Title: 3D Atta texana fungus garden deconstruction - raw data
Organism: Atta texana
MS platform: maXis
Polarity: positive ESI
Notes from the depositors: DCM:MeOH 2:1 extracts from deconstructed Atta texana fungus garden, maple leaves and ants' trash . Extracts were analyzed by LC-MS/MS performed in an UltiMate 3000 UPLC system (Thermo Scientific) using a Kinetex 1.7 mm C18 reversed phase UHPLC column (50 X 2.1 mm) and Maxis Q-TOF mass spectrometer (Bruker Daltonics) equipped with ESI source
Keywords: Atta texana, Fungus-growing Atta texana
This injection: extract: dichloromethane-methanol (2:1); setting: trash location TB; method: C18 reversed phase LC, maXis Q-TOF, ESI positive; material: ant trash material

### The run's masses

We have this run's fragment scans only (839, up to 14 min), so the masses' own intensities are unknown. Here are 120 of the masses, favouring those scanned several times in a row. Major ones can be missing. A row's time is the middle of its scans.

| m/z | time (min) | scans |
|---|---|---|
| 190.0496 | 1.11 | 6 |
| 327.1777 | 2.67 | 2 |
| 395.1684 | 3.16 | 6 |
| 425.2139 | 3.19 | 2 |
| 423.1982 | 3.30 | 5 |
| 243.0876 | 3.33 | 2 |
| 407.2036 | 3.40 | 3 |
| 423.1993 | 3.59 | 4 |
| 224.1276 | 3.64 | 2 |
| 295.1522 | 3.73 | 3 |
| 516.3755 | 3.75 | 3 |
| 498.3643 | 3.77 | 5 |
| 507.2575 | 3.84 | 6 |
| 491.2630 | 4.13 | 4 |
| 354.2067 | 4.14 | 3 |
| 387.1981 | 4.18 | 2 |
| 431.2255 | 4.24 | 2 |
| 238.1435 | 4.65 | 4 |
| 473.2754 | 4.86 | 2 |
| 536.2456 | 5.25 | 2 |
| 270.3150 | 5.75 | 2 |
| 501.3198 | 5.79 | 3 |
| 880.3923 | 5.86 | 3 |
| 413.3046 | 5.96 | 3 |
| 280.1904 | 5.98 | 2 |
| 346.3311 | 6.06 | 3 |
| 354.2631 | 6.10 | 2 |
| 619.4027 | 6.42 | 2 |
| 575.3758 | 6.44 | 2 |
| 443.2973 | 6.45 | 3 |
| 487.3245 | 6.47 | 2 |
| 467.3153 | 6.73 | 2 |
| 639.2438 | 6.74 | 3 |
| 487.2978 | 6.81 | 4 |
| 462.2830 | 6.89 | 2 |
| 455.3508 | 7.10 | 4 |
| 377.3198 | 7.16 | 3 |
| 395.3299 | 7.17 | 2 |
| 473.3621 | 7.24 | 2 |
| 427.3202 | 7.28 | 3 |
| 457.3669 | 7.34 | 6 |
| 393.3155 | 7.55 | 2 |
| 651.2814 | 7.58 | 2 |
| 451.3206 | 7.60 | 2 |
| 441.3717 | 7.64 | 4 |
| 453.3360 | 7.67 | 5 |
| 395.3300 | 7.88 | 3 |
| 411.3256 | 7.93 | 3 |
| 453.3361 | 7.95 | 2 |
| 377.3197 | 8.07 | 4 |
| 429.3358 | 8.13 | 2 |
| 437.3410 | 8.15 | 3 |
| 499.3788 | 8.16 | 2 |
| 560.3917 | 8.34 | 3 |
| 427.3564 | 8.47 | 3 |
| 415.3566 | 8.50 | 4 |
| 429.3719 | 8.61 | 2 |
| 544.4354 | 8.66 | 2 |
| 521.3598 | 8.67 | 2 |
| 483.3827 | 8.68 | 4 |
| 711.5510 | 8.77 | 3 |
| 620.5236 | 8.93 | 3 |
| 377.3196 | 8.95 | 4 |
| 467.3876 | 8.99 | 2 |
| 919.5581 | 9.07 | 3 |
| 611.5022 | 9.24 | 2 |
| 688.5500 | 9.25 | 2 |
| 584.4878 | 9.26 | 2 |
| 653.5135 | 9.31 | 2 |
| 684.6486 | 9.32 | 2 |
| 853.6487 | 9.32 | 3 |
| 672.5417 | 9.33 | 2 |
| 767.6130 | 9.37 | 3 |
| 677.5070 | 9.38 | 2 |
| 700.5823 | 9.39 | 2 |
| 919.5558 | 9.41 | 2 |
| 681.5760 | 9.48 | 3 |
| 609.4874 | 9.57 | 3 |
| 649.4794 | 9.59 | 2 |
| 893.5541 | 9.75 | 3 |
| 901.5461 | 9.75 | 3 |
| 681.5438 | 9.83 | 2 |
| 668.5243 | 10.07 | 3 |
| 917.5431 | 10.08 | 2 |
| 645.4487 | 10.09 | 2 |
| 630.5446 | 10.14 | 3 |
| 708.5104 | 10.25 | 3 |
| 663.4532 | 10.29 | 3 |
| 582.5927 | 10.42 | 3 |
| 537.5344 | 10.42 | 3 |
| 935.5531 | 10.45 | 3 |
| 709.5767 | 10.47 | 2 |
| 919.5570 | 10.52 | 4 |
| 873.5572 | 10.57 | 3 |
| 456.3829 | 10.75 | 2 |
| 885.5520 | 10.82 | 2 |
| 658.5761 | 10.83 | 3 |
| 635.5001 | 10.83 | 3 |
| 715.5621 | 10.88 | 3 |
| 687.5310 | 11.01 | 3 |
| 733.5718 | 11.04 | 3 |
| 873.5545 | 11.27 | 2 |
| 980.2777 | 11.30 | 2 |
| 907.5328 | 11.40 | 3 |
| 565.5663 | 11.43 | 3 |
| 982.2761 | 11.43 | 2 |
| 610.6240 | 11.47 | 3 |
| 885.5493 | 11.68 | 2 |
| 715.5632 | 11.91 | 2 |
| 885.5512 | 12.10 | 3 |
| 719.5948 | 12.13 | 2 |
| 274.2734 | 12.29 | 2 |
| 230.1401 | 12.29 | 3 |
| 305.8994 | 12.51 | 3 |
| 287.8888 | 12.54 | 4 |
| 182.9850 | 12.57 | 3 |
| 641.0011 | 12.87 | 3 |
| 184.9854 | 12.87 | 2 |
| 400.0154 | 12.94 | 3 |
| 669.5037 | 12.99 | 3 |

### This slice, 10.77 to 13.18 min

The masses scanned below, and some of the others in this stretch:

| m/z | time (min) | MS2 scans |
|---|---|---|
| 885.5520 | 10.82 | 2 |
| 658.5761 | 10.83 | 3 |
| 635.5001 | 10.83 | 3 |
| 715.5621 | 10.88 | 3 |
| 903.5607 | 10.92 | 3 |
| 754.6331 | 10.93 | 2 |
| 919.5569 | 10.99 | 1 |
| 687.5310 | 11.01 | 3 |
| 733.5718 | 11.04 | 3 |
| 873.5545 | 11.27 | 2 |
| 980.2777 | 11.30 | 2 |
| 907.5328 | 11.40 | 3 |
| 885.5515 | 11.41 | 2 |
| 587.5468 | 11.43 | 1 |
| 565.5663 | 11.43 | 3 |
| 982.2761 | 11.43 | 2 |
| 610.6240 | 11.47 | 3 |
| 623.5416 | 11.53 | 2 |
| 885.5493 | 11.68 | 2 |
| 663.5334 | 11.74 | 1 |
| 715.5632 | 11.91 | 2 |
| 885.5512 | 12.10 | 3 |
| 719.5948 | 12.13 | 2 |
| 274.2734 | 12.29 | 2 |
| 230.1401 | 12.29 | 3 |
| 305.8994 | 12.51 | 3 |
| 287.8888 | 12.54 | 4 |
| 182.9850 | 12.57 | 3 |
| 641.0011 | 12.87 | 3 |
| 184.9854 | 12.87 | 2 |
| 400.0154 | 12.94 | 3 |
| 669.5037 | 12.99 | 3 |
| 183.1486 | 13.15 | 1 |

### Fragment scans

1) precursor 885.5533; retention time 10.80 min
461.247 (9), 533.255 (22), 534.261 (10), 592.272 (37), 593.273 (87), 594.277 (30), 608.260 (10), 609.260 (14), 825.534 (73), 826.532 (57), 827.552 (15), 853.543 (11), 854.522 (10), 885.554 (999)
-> Tentative composition C55H73N4O6+. A better scan would help confirm this.
Ranked candidates for C55H72N4O6 [M+H]+:
- C=CC1=C(C)C2=NC1=CC1=NC(=C(CC)C1=CO)C=C1N=C3C(=C1C)C(=O)C(C(=O)OC)C3=C1NC(=C2)C(C)C1CCC(=O)OCC=C(C)CCCC(C)CCCC(C)CCCC(C)C: 8%
- C=CC1=C(C)C2=NC1=CC1=NC(=C(CC)C1=CO)C=c1[nH]c3c(c1C)C(=O)C(C(=O)OC)C=3C1=NC(=C2)C(C)C1CCC(=O)OCC=C(C)CCCC(C)CCCC(C)CCCC(C)C: 7%
- CCC1c2cc3[nH]c4c(c3C)C(=O)C(C(=O)OC)=c4c3nc(cc4[nH]c(cc(n2)C1C)c(=C(C)O)c4C)C(C)C3CCC(=O)OCC=C(C)CCCC(C)CCC=C(C)CCC=C(C)C: 6%
- CCC1c2cc3[nH]c4c(c5nc(cc6[nH]c(cc(n2)C1C)c(C(C)=O)c6C)C(C)C5CCC(=O)OCC=C(C)CCCC(C)CCC=C(C)CCC=C(C)C)C(C(=O)OC)=C(O)c4c3C: 6%
- none of these: 73%
Peak assignments:
- 461.247: C33H33O2+
- 533.255: C33H33N4O3+
- 592.272: C37H38NO6+
- 593.273: C35H37N4O5+
- 608.260: C35H36N4O6+•
- 825.534: C53H69N4O4+ (C2H4O2 lost)
- 885.554: precursor

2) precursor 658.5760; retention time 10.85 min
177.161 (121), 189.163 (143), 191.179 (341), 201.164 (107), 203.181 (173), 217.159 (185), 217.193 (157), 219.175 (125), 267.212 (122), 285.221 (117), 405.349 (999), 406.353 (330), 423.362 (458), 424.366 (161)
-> Tentative composition C42H76NO4+. A better scan would help confirm this. Much of the strong signal is not assigned to this ion.

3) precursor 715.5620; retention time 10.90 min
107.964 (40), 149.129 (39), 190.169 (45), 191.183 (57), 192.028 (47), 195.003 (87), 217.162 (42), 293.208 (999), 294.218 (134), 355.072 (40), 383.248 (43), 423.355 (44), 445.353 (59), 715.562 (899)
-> Tentative composition C46H76NaO4+. A better scan would help confirm this.
Peak assignments:
- 293.208: C16H30NaO3+
- 294.218: C18H30O3+•
- 715.562: precursor

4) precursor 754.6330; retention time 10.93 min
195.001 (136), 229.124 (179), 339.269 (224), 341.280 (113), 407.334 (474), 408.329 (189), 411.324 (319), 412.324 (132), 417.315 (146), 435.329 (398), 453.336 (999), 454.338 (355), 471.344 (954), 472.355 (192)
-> C48H84NO5+; most likely C48H80O5 as [M+NH4]+. No structure assigned.
Ranked candidates for C48H80O5 [M+NH4]+:
- CCCCCCCCCCCCCCCCCC(=O)OC1CCC2(C)C(CCC3(C)C2C(=O)C=C2C4CC(C)(C(=O)O)CCC4(C)CCC23C)C1(C)C: 23%
- none of these: 77%
Peak assignments:
- 339.269: C24H35O+
- 411.324: C28H43O2+
- 453.336: C30H45O3+
- 471.344: C30H47O4+
- 472.355: C30H48O4+•

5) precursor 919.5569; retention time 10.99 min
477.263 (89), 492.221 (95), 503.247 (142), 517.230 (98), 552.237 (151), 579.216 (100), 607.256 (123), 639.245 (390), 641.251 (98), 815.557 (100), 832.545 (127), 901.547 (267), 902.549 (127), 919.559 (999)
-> C55H75N4O8+; most likely C55H74N4O8 as [M+H]+. No structure assigned. A better scan would help confirm this.
Ranked candidates for C55H74N4O8 [M+H]+:
- C=CC1=C(C)C2=NC1=CC1=NC(=C(CC)C1=CO)C=C1N=C(C(C(=O)O)=C1C)C(C(O)(O)C(C)=O)=C1NC(=C2)C(C)C1CCC(=O)OCC=C(C)CCCC(C)CCCC(C)CCCC(C)C: 22%
- CCc1c(C=O)c2cc3[nH]c(cc4nc(c5c6nc(cc1[nH]2)C(C)=C6C(=O)C5C(=O)OC)C(CCC(=O)OCC=C(C)CCCC(C)CCCC(C)CCCC(C)C)C4C)c(C)c3C(O)CO (in silico): 3%
- none of these: 75%
Peak assignments:
- 552.237: C34H34NO6+
- 607.256: C35H35N4O6+
- 639.245: C35H35N4O8+
- 901.547: C55H73N4O7+ (H2O lost)
- 919.559: precursor

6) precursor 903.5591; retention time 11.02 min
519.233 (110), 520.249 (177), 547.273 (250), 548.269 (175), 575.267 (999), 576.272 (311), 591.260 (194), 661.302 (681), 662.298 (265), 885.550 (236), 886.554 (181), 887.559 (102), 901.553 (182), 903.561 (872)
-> Tentative composition C55H75N4O7+. A better scan would help confirm this.
Peak assignments:
- 520.249: C34H34NO4+
- 547.273: C36H37NO4+•
- 548.269: C35H36N2O4+•
- 575.267: C35H35N4O4+
- 591.260: C35H35N4O5+
- 661.302: C39H41N4O6+
- 662.298: C40H42N2O7+•
- 885.550: C55H73N4O6+ (H2O lost)
- 903.561: precursor

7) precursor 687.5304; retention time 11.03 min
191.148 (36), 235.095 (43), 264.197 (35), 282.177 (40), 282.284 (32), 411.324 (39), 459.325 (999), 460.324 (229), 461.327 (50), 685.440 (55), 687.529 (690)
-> C44H72NaO4+; most likely C44H72O4 as [M+Na]+. No structure assigned. This ion alone may not settle the call.
Peak assignments:
- 235.095: C13H15O4+
- 459.325: C30H44NaO2+
- 687.529: precursor

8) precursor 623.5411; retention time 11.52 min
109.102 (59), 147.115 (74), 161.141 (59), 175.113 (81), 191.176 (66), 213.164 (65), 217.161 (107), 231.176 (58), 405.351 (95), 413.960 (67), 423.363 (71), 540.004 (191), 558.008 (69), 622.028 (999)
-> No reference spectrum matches. No formula scored well. Small ions: 109.102 C8H13+.

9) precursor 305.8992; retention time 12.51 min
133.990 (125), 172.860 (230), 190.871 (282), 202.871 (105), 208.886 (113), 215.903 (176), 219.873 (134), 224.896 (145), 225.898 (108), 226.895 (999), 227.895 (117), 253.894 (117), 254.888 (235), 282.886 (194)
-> Reads as inorganic or metal-containing ion.

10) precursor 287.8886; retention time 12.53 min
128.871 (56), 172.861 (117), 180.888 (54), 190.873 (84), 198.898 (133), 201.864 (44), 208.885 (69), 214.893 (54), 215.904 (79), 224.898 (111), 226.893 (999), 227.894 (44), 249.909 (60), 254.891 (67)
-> Reads as inorganic or metal-containing ion.

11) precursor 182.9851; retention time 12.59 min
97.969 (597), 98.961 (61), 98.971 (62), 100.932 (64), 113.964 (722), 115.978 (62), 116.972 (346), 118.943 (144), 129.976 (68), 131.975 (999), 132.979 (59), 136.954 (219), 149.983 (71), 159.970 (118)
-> Reads as inorganic or metal-containing ion.

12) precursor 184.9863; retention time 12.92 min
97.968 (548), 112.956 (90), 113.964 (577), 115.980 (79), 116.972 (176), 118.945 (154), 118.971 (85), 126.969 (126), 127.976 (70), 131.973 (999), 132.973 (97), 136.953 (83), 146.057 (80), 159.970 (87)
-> Reads as inorganic or metal-containing ion.

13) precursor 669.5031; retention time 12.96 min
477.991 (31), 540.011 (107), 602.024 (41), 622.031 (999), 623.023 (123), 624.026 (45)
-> Reads as siloxane background ion. A better scan would help confirm this.

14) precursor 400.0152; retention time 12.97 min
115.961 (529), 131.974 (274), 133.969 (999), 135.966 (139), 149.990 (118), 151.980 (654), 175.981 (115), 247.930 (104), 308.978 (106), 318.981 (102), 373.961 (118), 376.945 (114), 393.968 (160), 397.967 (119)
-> Reads as inorganic or metal-containing ion.

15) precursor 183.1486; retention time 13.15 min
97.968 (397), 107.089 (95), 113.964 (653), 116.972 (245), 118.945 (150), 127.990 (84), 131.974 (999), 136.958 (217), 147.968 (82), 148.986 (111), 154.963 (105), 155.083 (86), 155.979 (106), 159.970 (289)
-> Reads as inorganic or metal-containing ion.

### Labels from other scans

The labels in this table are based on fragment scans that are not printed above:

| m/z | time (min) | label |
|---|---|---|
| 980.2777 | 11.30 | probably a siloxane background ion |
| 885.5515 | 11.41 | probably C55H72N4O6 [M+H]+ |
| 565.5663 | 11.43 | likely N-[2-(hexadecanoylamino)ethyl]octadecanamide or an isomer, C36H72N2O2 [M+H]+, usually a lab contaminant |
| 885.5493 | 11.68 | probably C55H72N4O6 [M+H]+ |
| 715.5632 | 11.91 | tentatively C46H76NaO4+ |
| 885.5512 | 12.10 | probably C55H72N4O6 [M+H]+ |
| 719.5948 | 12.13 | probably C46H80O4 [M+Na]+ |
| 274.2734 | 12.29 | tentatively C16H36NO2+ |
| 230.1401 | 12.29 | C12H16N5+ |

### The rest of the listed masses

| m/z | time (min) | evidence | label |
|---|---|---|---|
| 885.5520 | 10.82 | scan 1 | tentatively C55H73N4O6+ |
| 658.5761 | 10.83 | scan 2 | tentatively C42H76NO4+ (the spectrum may be mixed) |
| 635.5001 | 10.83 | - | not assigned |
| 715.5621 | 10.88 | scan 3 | tentatively C46H76NaO4+ |
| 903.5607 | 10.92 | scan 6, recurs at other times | tentatively C55H75N4O7+ (perhaps background, or a peak's tail) |
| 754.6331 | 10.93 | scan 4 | probably C48H80O5 [M+NH4]+ |
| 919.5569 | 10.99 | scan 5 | probably C55H74N4O8 [M+H]+ |
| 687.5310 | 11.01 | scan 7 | probably C44H72O4 [M+Na]+ |
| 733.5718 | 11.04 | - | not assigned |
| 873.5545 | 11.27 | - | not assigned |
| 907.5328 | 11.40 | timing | probably [M+Na]+ of the molecule that gives 885.5515 (C55H72N4O6) |
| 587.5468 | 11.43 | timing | probably [M+Na]+ of the molecule that gives 565.5663 (likely N-[2-(hexadecanoylamino)ethyl]octadecanamide or an isomer), usually a lab contaminant |
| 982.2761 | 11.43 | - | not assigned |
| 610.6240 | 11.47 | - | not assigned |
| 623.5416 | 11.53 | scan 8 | not assigned |
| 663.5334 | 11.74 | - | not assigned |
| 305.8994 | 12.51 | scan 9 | probably an inorganic or metal-containing ion |
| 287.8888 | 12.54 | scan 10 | probably an inorganic or metal-containing ion |
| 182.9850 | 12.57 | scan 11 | probably an inorganic or metal-containing ion |
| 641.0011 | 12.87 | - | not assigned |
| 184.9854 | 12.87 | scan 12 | probably an inorganic or metal-containing ion |
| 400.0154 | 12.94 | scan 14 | probably an inorganic or metal-containing ion |
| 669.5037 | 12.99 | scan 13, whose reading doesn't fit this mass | not assigned |
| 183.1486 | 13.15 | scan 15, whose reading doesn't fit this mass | not assigned |

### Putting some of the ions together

- At 11.41 min, 2 masses probably come from one molecule, C55H72N4O6: 885.5515 [M+H]+ and 907.5328 [M+Na]+.
- At 11.43 min, 2 masses probably come from one molecule, likely N-[2-(hexadecanoylamino)ethyl]octadecanamide or an isomer (C36H72N2O2), usually a lab contaminant: 565.5663 [M+H]+ and 587.5468 [M+Na]+.